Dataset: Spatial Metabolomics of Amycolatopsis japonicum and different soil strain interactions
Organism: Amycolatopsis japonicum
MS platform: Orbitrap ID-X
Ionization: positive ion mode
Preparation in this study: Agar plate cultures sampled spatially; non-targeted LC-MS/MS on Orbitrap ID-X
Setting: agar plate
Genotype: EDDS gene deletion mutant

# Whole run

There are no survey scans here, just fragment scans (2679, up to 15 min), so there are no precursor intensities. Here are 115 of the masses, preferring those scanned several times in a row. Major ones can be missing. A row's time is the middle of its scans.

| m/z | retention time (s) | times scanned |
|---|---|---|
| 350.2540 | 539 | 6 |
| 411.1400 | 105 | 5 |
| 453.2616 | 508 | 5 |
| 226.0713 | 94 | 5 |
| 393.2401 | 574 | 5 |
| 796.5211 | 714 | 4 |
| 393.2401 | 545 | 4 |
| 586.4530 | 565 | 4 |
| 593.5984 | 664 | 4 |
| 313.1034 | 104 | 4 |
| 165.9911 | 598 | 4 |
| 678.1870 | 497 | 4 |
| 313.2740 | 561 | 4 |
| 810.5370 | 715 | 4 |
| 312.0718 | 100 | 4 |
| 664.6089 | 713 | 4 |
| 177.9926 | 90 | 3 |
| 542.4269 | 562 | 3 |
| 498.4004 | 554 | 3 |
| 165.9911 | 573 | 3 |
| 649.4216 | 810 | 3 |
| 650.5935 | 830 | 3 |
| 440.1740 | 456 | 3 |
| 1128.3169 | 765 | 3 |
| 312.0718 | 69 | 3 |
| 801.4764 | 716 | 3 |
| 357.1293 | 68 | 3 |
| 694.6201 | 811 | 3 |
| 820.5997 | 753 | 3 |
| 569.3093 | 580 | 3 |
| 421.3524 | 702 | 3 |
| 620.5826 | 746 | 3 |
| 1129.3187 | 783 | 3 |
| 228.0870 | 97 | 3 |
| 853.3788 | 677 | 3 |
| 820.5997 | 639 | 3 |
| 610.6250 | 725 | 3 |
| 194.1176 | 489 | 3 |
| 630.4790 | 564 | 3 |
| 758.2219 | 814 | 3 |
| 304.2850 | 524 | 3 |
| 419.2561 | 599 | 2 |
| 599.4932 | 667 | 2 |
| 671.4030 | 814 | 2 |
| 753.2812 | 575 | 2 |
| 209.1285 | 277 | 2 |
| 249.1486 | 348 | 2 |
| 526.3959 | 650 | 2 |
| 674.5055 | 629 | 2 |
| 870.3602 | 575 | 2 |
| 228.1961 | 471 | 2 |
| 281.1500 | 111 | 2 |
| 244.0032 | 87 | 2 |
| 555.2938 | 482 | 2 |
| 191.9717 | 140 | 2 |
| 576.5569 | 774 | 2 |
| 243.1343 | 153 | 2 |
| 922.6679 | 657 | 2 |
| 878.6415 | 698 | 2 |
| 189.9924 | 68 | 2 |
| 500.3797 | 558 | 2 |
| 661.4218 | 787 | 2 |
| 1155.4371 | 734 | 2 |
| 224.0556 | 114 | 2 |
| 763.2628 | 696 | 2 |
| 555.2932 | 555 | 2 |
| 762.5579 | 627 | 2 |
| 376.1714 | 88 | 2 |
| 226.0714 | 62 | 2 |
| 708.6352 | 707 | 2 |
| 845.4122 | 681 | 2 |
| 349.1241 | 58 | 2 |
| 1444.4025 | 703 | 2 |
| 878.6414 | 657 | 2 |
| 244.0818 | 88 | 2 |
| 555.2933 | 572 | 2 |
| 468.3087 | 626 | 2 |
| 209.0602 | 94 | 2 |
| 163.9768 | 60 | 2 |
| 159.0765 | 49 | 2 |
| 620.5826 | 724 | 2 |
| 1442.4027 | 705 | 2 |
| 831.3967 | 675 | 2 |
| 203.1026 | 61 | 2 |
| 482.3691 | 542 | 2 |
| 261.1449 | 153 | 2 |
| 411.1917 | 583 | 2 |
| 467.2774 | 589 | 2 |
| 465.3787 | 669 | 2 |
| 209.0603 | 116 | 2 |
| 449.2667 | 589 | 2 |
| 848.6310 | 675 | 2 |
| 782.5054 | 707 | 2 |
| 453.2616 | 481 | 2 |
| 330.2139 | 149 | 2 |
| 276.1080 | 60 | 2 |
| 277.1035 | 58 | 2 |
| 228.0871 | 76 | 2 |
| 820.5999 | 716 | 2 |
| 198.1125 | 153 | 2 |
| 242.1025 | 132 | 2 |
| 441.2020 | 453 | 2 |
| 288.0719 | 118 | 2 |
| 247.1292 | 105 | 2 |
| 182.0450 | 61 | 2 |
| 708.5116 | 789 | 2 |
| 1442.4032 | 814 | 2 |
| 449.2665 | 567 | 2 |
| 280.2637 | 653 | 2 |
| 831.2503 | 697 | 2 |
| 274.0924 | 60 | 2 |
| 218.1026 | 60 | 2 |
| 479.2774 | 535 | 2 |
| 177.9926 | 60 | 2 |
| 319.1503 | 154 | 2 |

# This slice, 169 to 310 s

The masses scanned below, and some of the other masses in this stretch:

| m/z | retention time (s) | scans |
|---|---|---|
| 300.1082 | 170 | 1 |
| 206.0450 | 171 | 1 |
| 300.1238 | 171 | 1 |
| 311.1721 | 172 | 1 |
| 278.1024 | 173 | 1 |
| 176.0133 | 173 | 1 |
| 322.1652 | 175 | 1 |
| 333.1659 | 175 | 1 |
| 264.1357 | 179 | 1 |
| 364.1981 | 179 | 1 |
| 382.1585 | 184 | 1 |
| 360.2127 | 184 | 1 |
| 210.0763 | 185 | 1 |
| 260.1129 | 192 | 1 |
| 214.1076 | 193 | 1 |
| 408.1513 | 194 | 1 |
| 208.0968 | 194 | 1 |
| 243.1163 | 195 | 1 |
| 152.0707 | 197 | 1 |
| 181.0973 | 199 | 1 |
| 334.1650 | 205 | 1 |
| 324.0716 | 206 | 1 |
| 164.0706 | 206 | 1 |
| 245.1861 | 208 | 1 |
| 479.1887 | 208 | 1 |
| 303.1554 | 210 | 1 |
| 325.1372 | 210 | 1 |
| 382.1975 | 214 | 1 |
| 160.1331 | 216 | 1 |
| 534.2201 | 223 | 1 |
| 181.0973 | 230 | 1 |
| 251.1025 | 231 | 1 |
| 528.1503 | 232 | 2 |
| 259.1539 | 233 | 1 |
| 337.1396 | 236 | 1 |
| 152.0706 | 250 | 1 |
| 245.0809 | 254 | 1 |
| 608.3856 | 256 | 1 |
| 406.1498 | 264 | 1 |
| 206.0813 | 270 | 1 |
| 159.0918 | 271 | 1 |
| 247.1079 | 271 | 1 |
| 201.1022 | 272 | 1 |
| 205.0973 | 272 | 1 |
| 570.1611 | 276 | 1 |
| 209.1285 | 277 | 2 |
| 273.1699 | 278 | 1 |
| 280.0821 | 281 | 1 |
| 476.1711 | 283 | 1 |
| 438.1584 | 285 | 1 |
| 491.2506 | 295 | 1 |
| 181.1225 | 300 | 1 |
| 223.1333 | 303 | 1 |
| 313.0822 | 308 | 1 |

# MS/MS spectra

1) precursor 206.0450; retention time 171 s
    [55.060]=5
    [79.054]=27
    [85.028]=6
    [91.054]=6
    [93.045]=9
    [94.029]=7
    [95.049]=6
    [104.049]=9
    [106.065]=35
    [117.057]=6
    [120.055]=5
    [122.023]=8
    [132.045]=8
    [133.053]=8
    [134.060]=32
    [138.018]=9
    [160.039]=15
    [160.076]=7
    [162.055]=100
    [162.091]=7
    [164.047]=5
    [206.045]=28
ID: Ion formula C10H8NO4+; adduct and structure open.
Peak assignments:
  206.045 = precursor
  162.055 = C9H8NO2+
  160.039 = C9H6NO2+
  138.018 = C6H4NO3+
  134.060 = C8H8NO+
  132.045 = C8H6NO+
  122.023 = C6H4NO2+
  106.065 = C7H8N+
  104.049 = C7H6N+
  94.029 = C5H4NO+
  91.054 = C7H7+
  85.028 = C4H5O2+

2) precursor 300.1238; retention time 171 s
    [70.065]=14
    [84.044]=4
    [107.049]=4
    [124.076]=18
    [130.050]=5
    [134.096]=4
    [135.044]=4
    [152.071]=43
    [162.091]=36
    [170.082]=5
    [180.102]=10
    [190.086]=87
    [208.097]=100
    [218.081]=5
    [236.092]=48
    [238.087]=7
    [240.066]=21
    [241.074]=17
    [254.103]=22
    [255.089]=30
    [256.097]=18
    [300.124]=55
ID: Ion formula probably C17H18NO4+.
Peak assignments:
  300.124 = precursor
  256.097 = C15H14NO3+
  255.089 = C15H13NO3+•
  241.074 = C14H11NO3+•
  240.066 = C14H10NO3+
  238.087 = C15H12NO2+
  236.092 = C12H14NO4+
  218.081 = C12H12NO3+
  208.097 = C11H14NO3+
  190.086 = C11H12NO2+
  180.102 = C10H14NO2+
  170.082 = C8H12NO3+
  162.091 = C10H12NO+
  152.071 = C8H10NO2+
  135.044 = C8H7O2+
  134.096 = C9H12N+
  130.050 = C5H8NO3+
  124.076 = C7H10NO+
  107.049 = C7H7O+
  70.065 = C4H8N+

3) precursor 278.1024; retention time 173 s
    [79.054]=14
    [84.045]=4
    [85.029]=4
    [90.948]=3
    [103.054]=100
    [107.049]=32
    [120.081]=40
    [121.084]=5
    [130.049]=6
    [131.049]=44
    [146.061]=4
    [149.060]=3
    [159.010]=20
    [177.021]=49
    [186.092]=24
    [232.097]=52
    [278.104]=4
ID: Ion C14H16NO5+, likely [M+H]+ of C14H15NO5; structure open. Class: Carboxylic acids and derivatives.
Peak assignments:
  278.104 = precursor
  232.097 = C13H14NO3+
  186.092 = C12H12NO+
  146.061 = C9H8NO+
  131.049 = C9H7O+
  130.049 = C5H8NO3+
  120.081 = C8H10N+
  107.049 = C7H7O+
  103.054 = C8H7+
  85.029 = C4H5O2+
  79.054 = C6H7+
Candidates for C14H15NO5 [M+H]+, with the chance of each:
  0.10 O=C(O)C1CC(=O)N(C(Cc2ccccc2)C(=O)O)C1
  0.10 O=C(O)C1CCC(=O)N1C(Cc1ccccc1)C(=O)O (in silico)
  0.80 other

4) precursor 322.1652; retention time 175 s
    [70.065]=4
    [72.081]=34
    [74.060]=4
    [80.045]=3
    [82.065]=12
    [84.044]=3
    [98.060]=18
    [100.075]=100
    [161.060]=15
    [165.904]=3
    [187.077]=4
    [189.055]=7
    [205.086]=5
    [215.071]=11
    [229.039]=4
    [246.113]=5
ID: Ion C17H24NO5+, likely [M+H]+ of C17H23NO5; structure open.
Peak assignments:
  246.113 = C14H16NO3+
  205.086 = C12H13O3+
  189.055 = C11H9O3+
  161.060 = C10H9O2+
  100.075 = C5H10NO+
  98.060 = C5H8NO+
  82.065 = C5H8N+
  72.081 = C4H10N+

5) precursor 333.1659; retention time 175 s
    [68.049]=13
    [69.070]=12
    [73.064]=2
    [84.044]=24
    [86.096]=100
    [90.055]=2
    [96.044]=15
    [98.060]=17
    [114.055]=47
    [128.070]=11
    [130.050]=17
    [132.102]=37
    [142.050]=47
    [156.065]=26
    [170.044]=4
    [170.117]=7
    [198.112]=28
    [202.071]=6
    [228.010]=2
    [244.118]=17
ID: Ion C14H25N2O7+, likely [M+H]+ of C14H24N2O7; structure open. Class: Carboxylic acids and derivatives.
Peak assignments:
  244.118 = C11H18NO5+
  202.071 = C8H12NO5+
  198.112 = C10H16NO3+
  170.117 = C9H16NO2+
  156.065 = C7H10NO3+
  142.050 = C6H8NO3+
  132.102 = C6H14NO2+
  130.050 = C5H8NO3+
  128.070 = C6H10NO2+
  114.055 = C5H8NO2+
  98.060 = C5H8NO+
  96.044 = C5H6NO+
  86.096 = C5H12N+
  84.044 = C4H6NO+
  69.070 = C5H9+
  68.049 = C4H6N+

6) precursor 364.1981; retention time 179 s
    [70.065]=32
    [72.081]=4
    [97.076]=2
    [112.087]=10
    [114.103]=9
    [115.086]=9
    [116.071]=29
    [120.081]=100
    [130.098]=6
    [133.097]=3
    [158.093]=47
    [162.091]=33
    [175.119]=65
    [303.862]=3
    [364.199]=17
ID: [M+H]+ of C17H25N5O4; a weak lead is CC(=O)NC(Cc1ccccc1)C(=O)NC(CCCN=C(N)N)C(=O)O or something close to it.
Peak assignments:
  364.199 = precursor
  175.119 = C6H15N4O2+
  162.091 = C10H12NO+
  158.093 = C6H12N3O2+
  130.098 = C5H12N3O+
  120.081 = C8H10N+
  116.071 = C5H10NO2+
  115.086 = C5H11N2O+
  114.103 = C5H12N3+
  112.087 = C5H10N3+
  70.065 = C4H8N+

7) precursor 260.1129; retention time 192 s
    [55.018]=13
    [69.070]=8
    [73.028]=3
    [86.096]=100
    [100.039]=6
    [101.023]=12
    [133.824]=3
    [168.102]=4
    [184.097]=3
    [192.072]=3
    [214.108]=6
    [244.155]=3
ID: Ion C11H18NO6+, likely [M+H]+ of C11H17NO6; structure open. Class: Carboxylic acids and derivatives.
Peak assignments:
  214.108 = C10H16NO4+
  168.102 = C9H14NO2+
  101.023 = C4H5O3+
  100.039 = C4H6NO2+
  86.096 = C5H12N+
  69.070 = C5H9+
  55.018 = C3H3O+

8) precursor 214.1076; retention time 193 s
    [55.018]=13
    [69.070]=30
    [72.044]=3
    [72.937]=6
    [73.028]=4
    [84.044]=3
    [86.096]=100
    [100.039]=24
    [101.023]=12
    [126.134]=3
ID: Ion formula C10H16NO4+; adduct and structure open. Class: Carboxylic acids and derivatives.
Peak assignments:
  101.023 = C4H5O3+
  100.039 = C4H6NO2+
  86.096 = C5H12N+
  69.070 = C5H9+
  55.018 = C3H3O+

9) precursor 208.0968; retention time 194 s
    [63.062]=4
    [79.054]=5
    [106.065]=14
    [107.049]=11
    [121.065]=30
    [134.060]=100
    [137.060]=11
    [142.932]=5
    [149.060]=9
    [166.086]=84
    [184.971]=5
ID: Ion formula C11H14NO3+; adduct and structure open.
Peak assignments:
  166.086 = C9H12NO2+
  149.060 = C9H9O2+
  137.060 = C8H9O2+
  134.060 = C8H8NO+
  121.065 = C8H9O+
  107.049 = C7H7O+
  106.065 = C7H8N+
  79.054 = C6H7+

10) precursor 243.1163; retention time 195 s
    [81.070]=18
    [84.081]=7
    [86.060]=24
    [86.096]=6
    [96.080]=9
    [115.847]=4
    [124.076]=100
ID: Ion C11H19N2O2S+, likely [M+H]+ of C11H18N2O2S; structure open.
Peak assignments:
  124.076 = C7H10NO+
  96.080 = C6H10N+
  86.096 = C5H12N+
  86.060 = C4H8NO+
  84.081 = C5H10N+
  81.070 = C6H9+

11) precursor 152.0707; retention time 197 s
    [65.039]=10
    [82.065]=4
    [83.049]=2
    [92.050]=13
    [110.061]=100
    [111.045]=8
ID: Putatively Acetaminophen (C8H9NO2, [M+H]+): C(C)(=O)Nc1ccc(O)cc1 Alternative with the same formula: 3-Acetamidophenol (CC(=O)Nc1cccc(O)c1). Belongs to Benzenoids > Phenols.
Peak assignments:
  111.045 = C6H7O2+
  110.061 = C6H8NO+
  92.050 = C6H6N+
  82.065 = C5H8N+
  65.039 = C5H5+

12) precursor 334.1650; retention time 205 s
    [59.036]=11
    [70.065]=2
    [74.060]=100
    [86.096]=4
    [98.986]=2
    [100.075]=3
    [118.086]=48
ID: Ion formula probably C18H24NO5+.
Peak assignments:
  118.086 = C5H12NO2+
  86.096 = C5H12N+
  74.060 = C3H8NO+

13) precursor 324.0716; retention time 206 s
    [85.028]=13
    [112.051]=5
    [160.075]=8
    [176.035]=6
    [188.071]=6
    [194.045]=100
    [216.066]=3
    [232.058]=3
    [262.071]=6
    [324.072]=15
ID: Ion C14H14NO8+, likely [M+H]+ of C14H13NO8; structure open.
Peak assignments:
  324.072 = precursor
  262.071 = C13H12NO5+
  194.045 = C9H8NO4+
  188.071 = C11H10NO2+
  176.035 = C9H6NO3+
  160.075 = C10H10NO+
  85.028 = C4H5O2+
Candidates for C14H13NO8 [M+H]+, with the chance of each:
  0.21 O=C(O)CCC(C(=O)O)N1Cc2c(C(=O)O)cc(O)cc2C1=O (in silico)
  0.79 other

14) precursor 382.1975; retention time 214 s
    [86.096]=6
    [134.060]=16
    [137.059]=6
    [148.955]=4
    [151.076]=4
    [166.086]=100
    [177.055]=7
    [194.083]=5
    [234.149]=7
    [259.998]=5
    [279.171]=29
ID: Ion C18H28N3O6+, likely [M+H]+ of C18H27N3O6; structure open. Class: Carboxylic acids and derivatives.
Peak assignments:
  234.149 = C14H20NO2+
  177.055 = C10H9O3+
  166.086 = C9H12NO2+
  137.059 = C8H9O2+
  134.060 = C8H8NO+
  86.096 = C5H12N+

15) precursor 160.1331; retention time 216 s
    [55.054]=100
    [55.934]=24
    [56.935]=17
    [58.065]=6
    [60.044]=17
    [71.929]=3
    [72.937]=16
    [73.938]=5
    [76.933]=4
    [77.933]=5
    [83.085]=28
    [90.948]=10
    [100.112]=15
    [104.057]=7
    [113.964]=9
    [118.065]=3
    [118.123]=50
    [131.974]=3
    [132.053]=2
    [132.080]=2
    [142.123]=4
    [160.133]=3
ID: Ion formula C8H18NO2+; adduct and structure open.
Peak assignments:
  160.133 = precursor
  118.123 = C6H16NO+
  100.112 = C6H14N+
  83.085 = C6H11+
  60.044 = C2H6NO+
  58.065 = C3H8N+
  55.054 = C4H7+

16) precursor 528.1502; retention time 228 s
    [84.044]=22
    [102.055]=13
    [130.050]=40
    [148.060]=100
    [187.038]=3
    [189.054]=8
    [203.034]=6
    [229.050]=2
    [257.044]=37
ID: Formula only (level 4): ion C26H26NO11+; adduct uncertain.
Peak assignments:
  257.044 = C14H9O5+
  203.034 = C11H7O4+
  189.054 = C11H9O3+

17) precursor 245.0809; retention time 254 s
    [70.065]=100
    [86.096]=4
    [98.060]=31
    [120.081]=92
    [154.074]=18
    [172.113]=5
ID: Low-mass fragments fit 98.060 C5H8NO+, 70.065 C4H8N+. Often a marker: 70.065 (proline immonium); isomers are possible. No confident formula. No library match.

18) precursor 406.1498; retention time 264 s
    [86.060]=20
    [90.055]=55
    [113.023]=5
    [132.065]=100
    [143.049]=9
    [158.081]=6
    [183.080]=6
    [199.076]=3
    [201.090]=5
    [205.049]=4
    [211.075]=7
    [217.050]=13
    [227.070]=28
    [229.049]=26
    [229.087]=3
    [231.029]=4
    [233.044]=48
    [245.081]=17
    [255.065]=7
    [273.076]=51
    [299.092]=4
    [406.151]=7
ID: Ion formula C20H24NO8+; adduct and structure open.
Peak assignments:
  406.151 = precursor
  299.092 = C17H15O5+
  273.076 = C15H13O5+
  255.065 = C15H11O4+
  245.081 = C14H13O4+
  233.044 = C12H9O5+
  231.029 = C12H7O5+
  229.049 = C13H9O4+
  227.070 = C14H11O3+
  217.050 = C12H9O4+
  211.075 = C14H11O2+
  205.049 = C11H9O4+
  201.090 = C13H13O2+
  183.080 = C13H11O+
  158.081 = C7H12NO3+
  143.049 = C10H7O+
  132.065 = C5H10NO3+
  113.023 = C5H5O3+
  90.055 = C3H8NO2+
  86.060 = C4H8NO+

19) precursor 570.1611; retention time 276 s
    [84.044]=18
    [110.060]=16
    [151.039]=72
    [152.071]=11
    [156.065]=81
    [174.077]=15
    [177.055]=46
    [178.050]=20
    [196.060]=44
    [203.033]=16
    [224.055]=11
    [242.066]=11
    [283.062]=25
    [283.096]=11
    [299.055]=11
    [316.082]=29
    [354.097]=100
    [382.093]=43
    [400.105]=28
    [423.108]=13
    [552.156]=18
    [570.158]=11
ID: Ion C28H28NO12+, likely [M+H]+ of C28H27NO12; structure open.
Peak assignments:
  570.158 = precursor
  423.108 = C23H19O8+
  354.097 = C19H16NO6+
  316.082 = C16H14NO6+
  299.055 = C16H11O6+
  283.096 = C17H15O4+
  242.066 = C10H12NO6+
  224.055 = C10H10NO5+
  203.033 = C11H7O4+
  196.060 = C9H10NO4+
  178.050 = C9H8NO3+
  177.055 = C10H9O3+
  174.077 = C7H12NO4+
  156.065 = C7H10NO3+
  152.071 = C8H10NO2+
  151.039 = C8H7O3+
  110.060 = C6H8NO+
  84.044 = C4H6NO+

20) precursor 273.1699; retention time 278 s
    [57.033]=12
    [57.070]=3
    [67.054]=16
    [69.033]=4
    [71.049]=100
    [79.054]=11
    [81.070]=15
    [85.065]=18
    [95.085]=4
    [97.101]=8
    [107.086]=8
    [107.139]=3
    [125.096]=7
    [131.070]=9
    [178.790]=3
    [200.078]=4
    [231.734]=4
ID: Ion C14H25O5+, likely [M+H]+ of C14H24O5; structure open.
Peak assignments:
  131.070 = C6H11O3+
  125.096 = C8H13O+
  107.086 = C8H11+
  97.101 = C7H13+
  85.065 = C5H9O+
  81.070 = C6H9+
  79.054 = C6H7+
  71.049 = C4H7O+
  69.033 = C4H5O+
  67.054 = C5H7+
  57.033 = C3H5O+
Candidates for C14H24O5 [M+H]+, with the chance of each:
  0.50 CC(=O)C=CCCC(C)OC1OC(C)C(O)CC1O
  0.04 CC12CC(O)C(C3OCCCC3O)OC1CCCO2
  0.46 other

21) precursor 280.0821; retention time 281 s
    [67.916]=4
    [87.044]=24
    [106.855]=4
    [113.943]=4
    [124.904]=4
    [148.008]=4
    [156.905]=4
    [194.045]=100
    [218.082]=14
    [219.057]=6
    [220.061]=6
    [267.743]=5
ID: Formula candidates: C13H14NO6+ 0.72. The first would be C13H13NO6 as [M+H]+. If C13H14NO6+: fragment formulas: 220.061 C11H10NO4+, 194.045 C9H8NO4+, 87.044 C4H7O2+. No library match.

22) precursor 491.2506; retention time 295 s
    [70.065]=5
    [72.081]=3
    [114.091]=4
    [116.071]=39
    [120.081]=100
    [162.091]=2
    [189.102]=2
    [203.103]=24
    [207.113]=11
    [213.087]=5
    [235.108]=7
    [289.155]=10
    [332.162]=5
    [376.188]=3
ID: Ion C24H35N4O7+, likely [M+H]+ of C24H34N4O7; structure open. Class: Polypeptides.
Peak assignments:
  235.108 = C12H15N2O3+
  213.087 = C9H13N2O4+
  207.113 = C11H15N2O2+
  203.103 = C8H15N2O4+
  120.081 = C8H10N+
  116.071 = C5H10NO2+
  70.065 = C4H8N+
Candidates for C24H34N4O7 [M+H]+, with the chance of each:
  0.18 CC(=O)NC(C(=O)NC(Cc1ccccc1)C(=O)NC(CO)C(=O)N1CCCC1C(=O)O)C(C)C (in silico)
  0.82 other

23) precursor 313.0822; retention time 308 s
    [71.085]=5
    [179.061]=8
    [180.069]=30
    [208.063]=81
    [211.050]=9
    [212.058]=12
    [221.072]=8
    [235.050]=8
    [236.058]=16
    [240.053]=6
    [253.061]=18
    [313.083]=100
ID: Ion C16H13N2O5+, likely [M+H]+ of C16H12N2O5; structure open.
Peak assignments:
  313.083 = precursor
  253.061 = C14H9N2O3+
  236.058 = C14H8N2O2+•
  221.072 = C14H9N2O+
  212.058 = C12H8N2O2+•
  211.050 = C12H7N2O2+
  208.063 = C13H8N2O+•
  180.069 = C12H8N2+•
  179.061 = C12H7N2+

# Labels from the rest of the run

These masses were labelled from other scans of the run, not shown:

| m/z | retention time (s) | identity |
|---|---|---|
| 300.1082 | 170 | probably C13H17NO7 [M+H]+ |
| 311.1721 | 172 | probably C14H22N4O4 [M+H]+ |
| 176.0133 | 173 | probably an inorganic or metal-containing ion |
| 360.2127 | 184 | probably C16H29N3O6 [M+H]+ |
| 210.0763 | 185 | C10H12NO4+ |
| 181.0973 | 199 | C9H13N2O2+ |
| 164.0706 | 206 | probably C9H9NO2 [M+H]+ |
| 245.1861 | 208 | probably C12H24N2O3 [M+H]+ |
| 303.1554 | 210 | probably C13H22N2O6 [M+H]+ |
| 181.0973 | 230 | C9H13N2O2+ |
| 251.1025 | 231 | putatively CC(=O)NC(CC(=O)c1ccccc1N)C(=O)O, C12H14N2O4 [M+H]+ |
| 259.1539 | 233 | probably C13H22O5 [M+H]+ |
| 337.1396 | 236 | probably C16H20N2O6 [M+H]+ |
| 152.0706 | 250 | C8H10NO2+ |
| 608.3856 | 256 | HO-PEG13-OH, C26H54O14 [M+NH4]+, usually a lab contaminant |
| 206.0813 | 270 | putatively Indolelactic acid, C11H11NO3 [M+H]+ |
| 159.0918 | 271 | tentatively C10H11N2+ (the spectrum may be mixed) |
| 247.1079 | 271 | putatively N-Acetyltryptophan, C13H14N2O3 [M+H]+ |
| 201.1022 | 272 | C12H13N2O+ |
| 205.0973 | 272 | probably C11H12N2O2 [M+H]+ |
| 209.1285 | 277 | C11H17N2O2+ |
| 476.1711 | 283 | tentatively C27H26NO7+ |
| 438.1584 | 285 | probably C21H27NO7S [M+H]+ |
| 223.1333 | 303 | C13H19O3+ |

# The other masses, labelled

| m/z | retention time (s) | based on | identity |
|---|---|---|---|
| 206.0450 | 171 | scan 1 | C10H8NO4+ |
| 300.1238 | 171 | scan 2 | tentatively C17H18NO4+ |
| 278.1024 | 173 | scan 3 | probably C14H15NO5 [M+H]+ |
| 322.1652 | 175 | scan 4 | probably C17H23NO5 [M+H]+ |
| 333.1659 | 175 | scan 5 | probably C14H24N2O7 [M+H]+ |
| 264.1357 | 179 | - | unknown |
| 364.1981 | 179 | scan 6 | tentatively CC(=O)NC(Cc1ccccc1)C(=O)NC(CCCN=C(N)N)C(=O)O or an isomer, C17H25N5O4 [M+H]+ |
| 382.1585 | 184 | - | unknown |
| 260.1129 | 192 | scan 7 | probably C11H17NO6 [M+H]+ |
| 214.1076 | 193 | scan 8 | C10H16NO4+ |
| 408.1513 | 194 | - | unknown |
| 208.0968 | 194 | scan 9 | C11H14NO3+ |
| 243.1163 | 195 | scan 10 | probably C11H18N2O2S [M+H]+ |
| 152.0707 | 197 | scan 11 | putatively Acetaminophen or an isomer, C8H9NO2 [M+H]+ |
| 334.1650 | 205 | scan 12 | tentatively C18H24NO5+ |
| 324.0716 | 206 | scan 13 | probably C14H13NO8 [M+H]+ |
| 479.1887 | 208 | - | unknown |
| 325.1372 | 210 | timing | probably [M+Na]+ of the molecule that gives 303.1554 (C13H22N2O6) |
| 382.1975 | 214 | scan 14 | probably C18H27N3O6 [M+H]+ |
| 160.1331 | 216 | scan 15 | C8H18NO2+ |
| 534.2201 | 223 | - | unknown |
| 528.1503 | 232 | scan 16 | C26H26NO11+ |
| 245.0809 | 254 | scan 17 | unknown |
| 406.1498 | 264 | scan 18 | C20H24NO8+ |
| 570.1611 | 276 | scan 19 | probably C28H27NO12 [M+H]+ |
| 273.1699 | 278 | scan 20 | probably C14H24O5 [M+H]+ |
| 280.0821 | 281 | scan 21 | unknown |
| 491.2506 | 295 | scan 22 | probably C24H34N4O7 [M+H]+ |
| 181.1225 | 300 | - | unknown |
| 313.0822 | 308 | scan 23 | probably C16H12N2O5 [M+H]+ |

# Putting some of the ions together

- At 210 s, 2 masses probably come from one molecule, C13H22N2O6: 303.1554 [M+H]+ and 325.1372 [M+Na]+.